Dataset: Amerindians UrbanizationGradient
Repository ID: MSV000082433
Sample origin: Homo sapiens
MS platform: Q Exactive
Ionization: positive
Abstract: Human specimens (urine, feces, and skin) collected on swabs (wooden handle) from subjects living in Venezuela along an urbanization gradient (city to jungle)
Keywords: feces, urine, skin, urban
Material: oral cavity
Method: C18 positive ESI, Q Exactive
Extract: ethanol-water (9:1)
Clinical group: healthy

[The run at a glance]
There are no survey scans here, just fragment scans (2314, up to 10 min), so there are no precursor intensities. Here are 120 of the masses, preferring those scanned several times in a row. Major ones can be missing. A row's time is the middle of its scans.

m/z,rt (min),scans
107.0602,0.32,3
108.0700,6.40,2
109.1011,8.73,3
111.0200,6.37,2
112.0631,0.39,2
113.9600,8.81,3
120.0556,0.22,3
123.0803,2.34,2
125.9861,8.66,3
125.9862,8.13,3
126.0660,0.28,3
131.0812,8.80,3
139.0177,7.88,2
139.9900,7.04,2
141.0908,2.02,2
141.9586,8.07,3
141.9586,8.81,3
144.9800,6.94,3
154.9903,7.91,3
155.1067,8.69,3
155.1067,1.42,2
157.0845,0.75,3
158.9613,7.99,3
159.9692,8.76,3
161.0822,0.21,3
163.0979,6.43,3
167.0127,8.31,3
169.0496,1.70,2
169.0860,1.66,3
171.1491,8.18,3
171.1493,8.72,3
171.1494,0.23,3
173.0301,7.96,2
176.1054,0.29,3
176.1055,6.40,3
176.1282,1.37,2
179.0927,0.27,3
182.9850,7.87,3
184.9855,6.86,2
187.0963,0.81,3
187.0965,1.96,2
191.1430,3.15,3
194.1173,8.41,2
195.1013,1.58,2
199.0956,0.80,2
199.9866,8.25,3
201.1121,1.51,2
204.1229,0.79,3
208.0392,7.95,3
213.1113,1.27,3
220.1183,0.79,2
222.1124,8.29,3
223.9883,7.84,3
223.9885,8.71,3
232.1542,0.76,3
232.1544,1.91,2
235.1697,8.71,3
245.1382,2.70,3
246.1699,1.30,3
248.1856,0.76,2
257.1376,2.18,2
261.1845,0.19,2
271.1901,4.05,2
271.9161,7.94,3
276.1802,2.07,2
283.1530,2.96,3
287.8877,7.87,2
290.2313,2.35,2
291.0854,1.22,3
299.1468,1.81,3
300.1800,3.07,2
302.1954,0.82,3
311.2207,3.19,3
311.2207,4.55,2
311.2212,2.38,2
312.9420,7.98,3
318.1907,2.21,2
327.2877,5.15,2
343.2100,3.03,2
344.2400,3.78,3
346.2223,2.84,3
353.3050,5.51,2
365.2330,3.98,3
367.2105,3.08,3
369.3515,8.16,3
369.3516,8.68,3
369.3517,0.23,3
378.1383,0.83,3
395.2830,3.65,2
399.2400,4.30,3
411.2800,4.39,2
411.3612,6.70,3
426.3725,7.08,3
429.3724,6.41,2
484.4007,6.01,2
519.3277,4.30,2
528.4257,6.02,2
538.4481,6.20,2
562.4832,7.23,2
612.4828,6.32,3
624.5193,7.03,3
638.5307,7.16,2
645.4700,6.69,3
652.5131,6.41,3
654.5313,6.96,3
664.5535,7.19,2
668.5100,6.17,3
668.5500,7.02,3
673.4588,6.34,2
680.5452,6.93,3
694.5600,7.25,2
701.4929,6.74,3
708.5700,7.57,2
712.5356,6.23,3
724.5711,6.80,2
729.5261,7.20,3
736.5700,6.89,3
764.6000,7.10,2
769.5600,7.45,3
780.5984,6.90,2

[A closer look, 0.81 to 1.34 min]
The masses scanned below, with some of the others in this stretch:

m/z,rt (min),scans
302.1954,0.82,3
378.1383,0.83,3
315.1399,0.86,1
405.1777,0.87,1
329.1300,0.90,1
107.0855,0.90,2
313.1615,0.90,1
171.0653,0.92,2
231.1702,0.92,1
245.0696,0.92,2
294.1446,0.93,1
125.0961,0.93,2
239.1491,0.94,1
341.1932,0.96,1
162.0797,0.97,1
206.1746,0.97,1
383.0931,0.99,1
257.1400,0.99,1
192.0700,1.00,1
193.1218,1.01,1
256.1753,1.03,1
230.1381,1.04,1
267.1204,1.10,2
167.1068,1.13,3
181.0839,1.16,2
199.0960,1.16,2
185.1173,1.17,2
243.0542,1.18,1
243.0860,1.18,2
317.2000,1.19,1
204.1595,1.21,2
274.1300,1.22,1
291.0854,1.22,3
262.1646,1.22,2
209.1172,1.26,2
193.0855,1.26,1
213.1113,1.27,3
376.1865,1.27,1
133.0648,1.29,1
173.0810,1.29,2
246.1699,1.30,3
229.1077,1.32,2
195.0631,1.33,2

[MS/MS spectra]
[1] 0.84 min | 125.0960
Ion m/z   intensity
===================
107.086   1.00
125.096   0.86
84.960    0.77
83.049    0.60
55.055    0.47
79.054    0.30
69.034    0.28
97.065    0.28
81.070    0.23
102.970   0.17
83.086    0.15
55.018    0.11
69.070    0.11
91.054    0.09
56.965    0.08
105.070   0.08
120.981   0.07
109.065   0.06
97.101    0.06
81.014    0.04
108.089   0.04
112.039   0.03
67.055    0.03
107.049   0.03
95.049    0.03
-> Tentative composition C8H13O+. May be an in-source fragment.
Peaks: 109.065 C7H9O+ (loss of CH4); 107.086 C8H11+ (loss of H2O); 97.101 C7H13+ (loss of CO); 97.065 C6H9O+ (loss of C2H4); 91.054 C7H7+; 83.086 C6H11+ (loss of C2H2O); 83.049 C5H7O+ (loss of C3H6); 81.070 C6H9+ (loss of C2H4O); 79.054 C6H7+ (loss of C2H6O); 69.070 C5H9+ (loss of C3H4O); 69.034 C4H5O+ (loss of C4H8); 55.055 C4H7+ (loss of C4H6O); 55.018 C3H3O+ (loss of C5H10)

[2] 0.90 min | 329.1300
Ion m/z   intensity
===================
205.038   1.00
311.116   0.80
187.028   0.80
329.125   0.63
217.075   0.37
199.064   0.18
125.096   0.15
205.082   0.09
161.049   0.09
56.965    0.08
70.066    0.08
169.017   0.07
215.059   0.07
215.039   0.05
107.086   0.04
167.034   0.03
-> By mass alone: 70.066 C4H8N+.

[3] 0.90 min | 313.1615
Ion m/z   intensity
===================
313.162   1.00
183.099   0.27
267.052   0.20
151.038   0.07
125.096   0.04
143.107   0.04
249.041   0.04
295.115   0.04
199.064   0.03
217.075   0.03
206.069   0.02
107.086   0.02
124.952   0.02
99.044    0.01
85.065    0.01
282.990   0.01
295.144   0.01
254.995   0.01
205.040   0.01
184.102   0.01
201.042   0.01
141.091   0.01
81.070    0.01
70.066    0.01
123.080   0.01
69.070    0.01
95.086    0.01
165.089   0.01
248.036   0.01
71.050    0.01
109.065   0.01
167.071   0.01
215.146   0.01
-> C14H26NaO6+; most likely C14H26O6 as [M+Na]+. No structure assigned. This scan alone may not settle the call.
Peaks: 313.162 C14H26NaO6+ precursor; 183.099 C8H16NaO3+; 151.038 C8H7O3+; 143.107 C8H15O2+; 141.091 C8H13O2+; 107.086 C8H11+; 99.044 C5H7O2+; 85.065 C5H9O+; 81.070 C6H9+

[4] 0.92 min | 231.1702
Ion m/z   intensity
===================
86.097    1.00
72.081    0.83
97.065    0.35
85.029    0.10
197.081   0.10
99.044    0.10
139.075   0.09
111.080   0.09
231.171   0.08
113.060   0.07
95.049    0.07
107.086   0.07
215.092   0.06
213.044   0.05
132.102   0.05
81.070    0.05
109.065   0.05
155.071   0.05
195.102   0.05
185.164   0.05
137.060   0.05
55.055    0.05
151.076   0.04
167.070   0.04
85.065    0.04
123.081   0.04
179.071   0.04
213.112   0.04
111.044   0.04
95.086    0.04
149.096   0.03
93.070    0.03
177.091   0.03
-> C11H23N2O3+; most likely C11H22N2O3 as [M+H]+. No structure assigned. This scan alone may not settle the call.
Chance of each structure for C11H22N2O3 [M+H]+: Valylleucine, CC(C)CC(NC(=O)C(N)C(C)C)C(=O)O (0.06); ValylIsoleucine, CCC(C)C(NC(=O)C(N)C(C)C)C(=O)O (0.06); other (0.88)
Peaks: 231.171 C11H23N2O3+ precursor; 185.164 C10H21N2O+ (loss of CH2O2); 139.075 C8H11O2+; 132.102 C6H14NO2+ (loss of C5H9NO); 113.060 C6H9O2+; 111.080 C7H11O+; 109.065 C7H9O+; 107.086 C8H11+; 99.044 C5H7O2+; 97.065 C6H9O+; 95.049 C6H7O+; 86.097 C5H12N+; 85.065 C5H9O+; 85.029 C4H5O2+; 81.070 C6H9+; 72.081 C4H10N+; 55.055 C4H7+

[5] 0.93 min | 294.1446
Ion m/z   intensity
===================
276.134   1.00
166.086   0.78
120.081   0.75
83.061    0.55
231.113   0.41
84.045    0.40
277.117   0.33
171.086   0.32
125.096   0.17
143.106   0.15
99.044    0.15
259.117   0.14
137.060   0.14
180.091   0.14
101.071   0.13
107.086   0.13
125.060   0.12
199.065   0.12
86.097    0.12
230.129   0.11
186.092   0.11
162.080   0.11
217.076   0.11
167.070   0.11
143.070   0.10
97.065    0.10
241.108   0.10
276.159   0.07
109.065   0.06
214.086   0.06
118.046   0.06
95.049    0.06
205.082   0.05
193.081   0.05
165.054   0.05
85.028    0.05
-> Tentatively Gln-Phe, NC(=O)CCC(N)C(=O)NC(Cc1ccccc1)C(=O)O or a related isomer (C14H19N3O4, [M+H]+). Likely class: Carboxylic acids and derivatives.
Peaks: 277.117 C14H17N2O4+ (loss of NH3); 276.134 C14H18N3O3+ (loss of H2O); 231.113 C13H15N2O2+ (loss of CH5NO2); 230.129 C13H16N3O+ (loss of CH2O2 + H2O); 214.086 C13H12NO2+; 186.092 C12H12NO+; 167.070 C9H11O3+; 166.086 C9H12NO2+; 165.054 C9H9O3+; 143.106 C8H15O2+; 143.070 C7H11O3+; 137.060 C8H9O2+; 125.060 C7H9O2+; 120.081 C8H10N+; 109.065 C7H9O+; 107.086 C8H11+; 101.071 C4H9N2O+; 99.044 C5H7O2+; 97.065 C6H9O+; 95.049 C6H7O+; 86.097 C5H12N+; 85.028 C4H5O2+; 84.045 C4H6NO+; 83.061 C4H7N2+

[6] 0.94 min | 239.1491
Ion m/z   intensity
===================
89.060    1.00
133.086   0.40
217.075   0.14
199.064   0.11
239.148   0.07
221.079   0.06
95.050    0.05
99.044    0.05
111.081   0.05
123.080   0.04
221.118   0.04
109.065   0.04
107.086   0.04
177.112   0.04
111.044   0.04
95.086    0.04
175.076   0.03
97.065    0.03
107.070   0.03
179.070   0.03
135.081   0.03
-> [M+H]+ of C10H22O6, probably pentaethylene glycol, OCCOCCOCCOCCOCCO.
Chance of each structure for C10H22O6 [M+H]+: pentaethylene glycol, OCCOCCOCCOCCOCCO (0.76); other (0.24)
Peaks: 239.148 C10H23O6+ precursor; 111.081 C7H11O+; 109.065 C7H9O+; 99.044 C5H7O2+; 95.050 C6H7O+; 89.060 C4H9O2+ from *CCOCCO

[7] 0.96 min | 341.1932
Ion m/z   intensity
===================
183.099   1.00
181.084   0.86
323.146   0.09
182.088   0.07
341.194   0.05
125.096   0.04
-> Candidate ion formulas, none certain: C16H30NaO6+, score 0.09.

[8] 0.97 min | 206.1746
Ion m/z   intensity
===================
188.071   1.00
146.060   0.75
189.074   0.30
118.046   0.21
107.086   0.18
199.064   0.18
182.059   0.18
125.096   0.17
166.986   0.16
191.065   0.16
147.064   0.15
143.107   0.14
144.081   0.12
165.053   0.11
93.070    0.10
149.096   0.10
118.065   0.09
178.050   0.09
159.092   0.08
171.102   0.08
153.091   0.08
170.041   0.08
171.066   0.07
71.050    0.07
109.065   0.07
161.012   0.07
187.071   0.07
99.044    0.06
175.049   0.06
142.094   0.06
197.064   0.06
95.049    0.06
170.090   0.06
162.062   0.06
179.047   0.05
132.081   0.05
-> The ion is C10H24NO3+. This scan alone may not settle the call. Some main peaks are unassigned, so the spectrum may be mixed.

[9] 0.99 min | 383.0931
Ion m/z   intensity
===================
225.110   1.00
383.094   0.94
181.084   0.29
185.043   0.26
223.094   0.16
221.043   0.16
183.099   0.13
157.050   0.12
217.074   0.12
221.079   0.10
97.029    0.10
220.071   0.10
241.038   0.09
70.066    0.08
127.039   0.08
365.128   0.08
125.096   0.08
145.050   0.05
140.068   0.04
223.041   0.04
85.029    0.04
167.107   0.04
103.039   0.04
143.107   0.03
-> C15H20NaO10+; most likely C15H20O10 as [M+Na]+. No structure assigned. This scan alone may not settle the call.
Peaks: 383.094 C15H20NaO10+ precursor; 223.094 C10H16NaO4+; 221.079 C10H14NaO4+; 221.043 C9H10NaO5+; 185.043 C6H10NaO5+; 183.099 C8H16NaO3+; 181.084 C8H14NaO3+; 157.050 C7H9O4+; 145.050 C6H9O4+; 127.039 C6H7O3+; 97.029 C5H5O2+; 85.029 C4H5O2+

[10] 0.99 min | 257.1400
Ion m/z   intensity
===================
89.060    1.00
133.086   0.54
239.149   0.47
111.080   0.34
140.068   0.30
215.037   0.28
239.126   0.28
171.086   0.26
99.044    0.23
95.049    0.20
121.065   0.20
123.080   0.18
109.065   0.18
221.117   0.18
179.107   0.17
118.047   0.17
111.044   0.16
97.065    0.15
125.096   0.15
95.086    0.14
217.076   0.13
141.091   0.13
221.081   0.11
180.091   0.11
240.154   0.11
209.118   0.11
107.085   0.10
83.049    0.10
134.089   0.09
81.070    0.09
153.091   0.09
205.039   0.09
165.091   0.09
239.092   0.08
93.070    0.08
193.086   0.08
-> By mass alone: 107.085 C8H11+, 99.044 C5H7O2+, 97.065 C6H9O+, 95.086 C7H11+, 95.049 C6H7O+, 93.070 C7H9+, 89.060 C4H9O2+, 83.049 C5H7O+, 81.070 C6H9+.

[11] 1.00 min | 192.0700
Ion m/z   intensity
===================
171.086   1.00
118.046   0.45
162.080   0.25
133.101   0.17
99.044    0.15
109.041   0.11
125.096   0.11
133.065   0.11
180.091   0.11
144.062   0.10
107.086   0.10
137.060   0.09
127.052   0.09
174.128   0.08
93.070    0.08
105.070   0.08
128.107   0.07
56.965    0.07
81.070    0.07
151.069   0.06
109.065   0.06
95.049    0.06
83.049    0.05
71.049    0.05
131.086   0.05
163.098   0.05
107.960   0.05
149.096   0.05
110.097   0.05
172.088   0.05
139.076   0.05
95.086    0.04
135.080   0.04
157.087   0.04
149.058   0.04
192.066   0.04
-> Tentative composition C7H14NO3S+. This scan alone may not settle the call. Some main peaks are unassigned, so the spectrum may be mixed.

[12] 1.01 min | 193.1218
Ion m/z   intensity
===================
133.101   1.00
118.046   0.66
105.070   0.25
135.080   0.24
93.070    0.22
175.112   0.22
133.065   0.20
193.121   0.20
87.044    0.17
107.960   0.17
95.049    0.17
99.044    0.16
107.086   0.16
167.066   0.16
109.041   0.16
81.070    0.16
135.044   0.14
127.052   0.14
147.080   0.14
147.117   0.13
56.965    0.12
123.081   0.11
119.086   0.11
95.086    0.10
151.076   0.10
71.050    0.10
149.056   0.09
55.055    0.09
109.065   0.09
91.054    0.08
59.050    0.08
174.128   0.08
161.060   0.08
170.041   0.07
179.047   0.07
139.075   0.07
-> C12H17O2+; most likely C12H16O2 as [M+H]+. No structure assigned.
Peaks: 193.121 C12H17O2+ precursor; 175.112 C12H15O+ (loss of H2O); 151.076 C9H11O2+ (loss of C3H6); 147.117 C11H15+ (loss of CH2O2); 147.080 C10H11O+ (loss of C2H6O); 139.075 C8H11O2+ (loss of C4H6); 135.044 C8H7O2+ (loss of C4H10); 133.065 C9H9O+ (loss of C3H8O); 119.086 C9H11+ (loss of C3H6O2); 109.065 C7H9O+ (loss of C5H8O); 107.086 C8H11+ (loss of C4H6O2); 105.070 C8H9+ (loss of C4H8O2); 99.044 C5H7O2+ (loss of C7H10); 95.086 C7H11+ (loss of C5H6O2); 95.049 C6H7O+ (loss of C6H10O); 93.070 C7H9+; 91.054 C7H7+; 87.044 C4H7O2+; 81.070 C6H9+; 71.050 C4H7O+; 59.050 C3H7O+; 55.055 C4H7+

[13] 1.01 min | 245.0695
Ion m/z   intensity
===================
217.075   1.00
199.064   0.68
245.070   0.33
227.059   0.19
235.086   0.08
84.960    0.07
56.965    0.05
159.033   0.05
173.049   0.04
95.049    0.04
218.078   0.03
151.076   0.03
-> Likely metal adduct ion.

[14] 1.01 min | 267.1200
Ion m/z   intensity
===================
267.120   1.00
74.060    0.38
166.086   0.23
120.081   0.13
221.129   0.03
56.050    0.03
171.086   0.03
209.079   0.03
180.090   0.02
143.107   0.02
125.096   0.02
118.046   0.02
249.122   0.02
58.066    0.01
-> By mass alone: 143.107 C8H15O2+, 120.081 C8H10N+, 74.060 C3H8NO+, 56.050 C3H6N+.

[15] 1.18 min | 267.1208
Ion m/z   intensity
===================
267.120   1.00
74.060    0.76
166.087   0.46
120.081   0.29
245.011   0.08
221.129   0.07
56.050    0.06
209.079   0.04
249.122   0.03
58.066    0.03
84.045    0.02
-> By mass alone: 120.081 C8H10N+, 74.060 C3H8NO+, 56.050 C3H6N+.

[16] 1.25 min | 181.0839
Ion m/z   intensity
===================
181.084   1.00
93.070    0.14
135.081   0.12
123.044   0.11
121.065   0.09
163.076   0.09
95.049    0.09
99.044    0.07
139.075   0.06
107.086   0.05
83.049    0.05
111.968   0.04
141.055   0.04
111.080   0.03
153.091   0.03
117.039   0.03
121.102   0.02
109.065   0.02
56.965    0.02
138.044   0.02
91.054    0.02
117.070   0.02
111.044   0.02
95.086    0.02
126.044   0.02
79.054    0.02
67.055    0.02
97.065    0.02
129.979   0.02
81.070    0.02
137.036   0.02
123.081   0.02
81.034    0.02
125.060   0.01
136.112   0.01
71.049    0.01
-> Tentative composition C8H14NaO3+. The call may need more than this one scan.
Peaks: 181.084 C8H14NaO3+ precursor; 139.075 C8H11O2+; 125.060 C7H9O2+; 121.065 C8H9O+; 111.080 C7H11O+ (loss of CH3NaO2); 111.044 C6H7O2+; 109.065 C7H9O+; 107.086 C8H11+; 99.044 C5H7O2+ (loss of C3H7NaO); 97.065 C6H9O+ (loss of C2H5NaO2); 95.086 C7H11+ (loss of CH3NaO3); 95.049 C6H7O+; 93.070 C7H9+; 91.054 C7H7+; 83.049 C5H7O+ (loss of C3H7NaO2); 81.070 C6H9+; 81.034 C5H5O+; 79.054 C6H7+; 71.049 C4H7O+; 67.055 C5H7+

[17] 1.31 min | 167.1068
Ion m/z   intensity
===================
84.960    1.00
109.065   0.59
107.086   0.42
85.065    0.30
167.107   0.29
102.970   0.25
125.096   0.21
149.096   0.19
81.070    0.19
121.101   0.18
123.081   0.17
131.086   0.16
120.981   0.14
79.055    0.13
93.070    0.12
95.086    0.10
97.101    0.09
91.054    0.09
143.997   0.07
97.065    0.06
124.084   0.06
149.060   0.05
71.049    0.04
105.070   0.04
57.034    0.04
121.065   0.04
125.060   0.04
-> C10H15O2+; most likely C10H14O2 as [M+H]+. No structure assigned.
Peaks: 167.107 C10H15O2+ precursor; 131.086 C10H11+ (loss of 2 H2O); 109.065 C7H9O+ (loss of C3H6O); 107.086 C8H11+ (loss of C2H4O2); 105.070 C8H9+ (loss of C2H6O2); 97.101 C7H13+ (loss of C3H2O2); 97.065 C6H9O+ (loss of C4H6O); 95.086 C7H11+ (loss of C3H4O2); 93.070 C7H9+ (loss of C3H6O2); 91.054 C7H7+ (loss of C3H8O2); 85.065 C5H9O+ (loss of C5H6O); 81.070 C6H9+ (loss of C4H6O2); 79.055 C6H7+ (loss of C4H8O2); 71.049 C4H7O+ (loss of C6H8O)

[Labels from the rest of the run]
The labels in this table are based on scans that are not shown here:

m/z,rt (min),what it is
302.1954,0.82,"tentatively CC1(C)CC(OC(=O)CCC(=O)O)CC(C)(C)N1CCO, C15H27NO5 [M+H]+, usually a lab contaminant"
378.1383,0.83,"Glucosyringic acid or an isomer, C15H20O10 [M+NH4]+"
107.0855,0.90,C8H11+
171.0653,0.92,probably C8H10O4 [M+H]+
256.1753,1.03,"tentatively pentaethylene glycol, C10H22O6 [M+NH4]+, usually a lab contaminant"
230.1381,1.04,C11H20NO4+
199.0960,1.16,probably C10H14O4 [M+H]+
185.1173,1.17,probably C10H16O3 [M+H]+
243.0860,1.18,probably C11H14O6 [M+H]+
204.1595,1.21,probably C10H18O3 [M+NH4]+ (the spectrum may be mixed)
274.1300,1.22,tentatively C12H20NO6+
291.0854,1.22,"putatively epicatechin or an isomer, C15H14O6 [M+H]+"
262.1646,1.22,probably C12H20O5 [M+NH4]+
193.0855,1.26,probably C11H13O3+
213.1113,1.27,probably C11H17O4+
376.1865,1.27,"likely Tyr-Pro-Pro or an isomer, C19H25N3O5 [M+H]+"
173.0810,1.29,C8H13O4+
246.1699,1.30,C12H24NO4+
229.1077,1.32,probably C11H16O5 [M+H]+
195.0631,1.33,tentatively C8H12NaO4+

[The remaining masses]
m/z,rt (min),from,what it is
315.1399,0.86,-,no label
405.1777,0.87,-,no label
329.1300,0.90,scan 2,no label
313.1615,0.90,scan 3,probably C14H26O6 [M+Na]+
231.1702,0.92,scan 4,probably C11H22N2O3 [M+H]+
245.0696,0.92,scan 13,probably a metal adduct ion
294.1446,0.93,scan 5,"tentatively Gln-Phe or an isomer, C14H19N3O4 [M+H]+"
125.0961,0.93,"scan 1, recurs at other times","tentatively C8H13O+ (perhaps background, or a peak's tail)"
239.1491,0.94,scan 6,"likely pentaethylene glycol, C10H22O6 [M+H]+, usually a lab contaminant"
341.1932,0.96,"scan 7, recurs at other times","no label (perhaps background, or a peak's tail)"
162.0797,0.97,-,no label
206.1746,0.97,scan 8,probably C10H24NO3+ (the spectrum may be mixed)
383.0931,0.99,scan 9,probably C15H20O10 [M+Na]+
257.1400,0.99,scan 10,no label
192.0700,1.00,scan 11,tentatively C7H14NO3S+ (the spectrum may be mixed)
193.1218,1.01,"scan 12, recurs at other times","probably C12H16O2 [M+H]+ (perhaps background, or a peak's tail)"
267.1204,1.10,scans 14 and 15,no label
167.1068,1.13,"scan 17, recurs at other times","probably C10H14O2 [M+H]+ (perhaps background, or a peak's tail)"
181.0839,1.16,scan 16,tentatively C8H14NaO3+
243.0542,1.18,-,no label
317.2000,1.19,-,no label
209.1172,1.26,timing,probably [M+H-2H2O]+ of the molecule that gives 262.1646 (C12H20O5)
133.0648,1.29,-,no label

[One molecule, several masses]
- At 1.22 min, 2 masses probably come from one molecule, C12H20O5: 262.1646 [M+NH4]+ and 209.1172 [M+H-2H2O]+.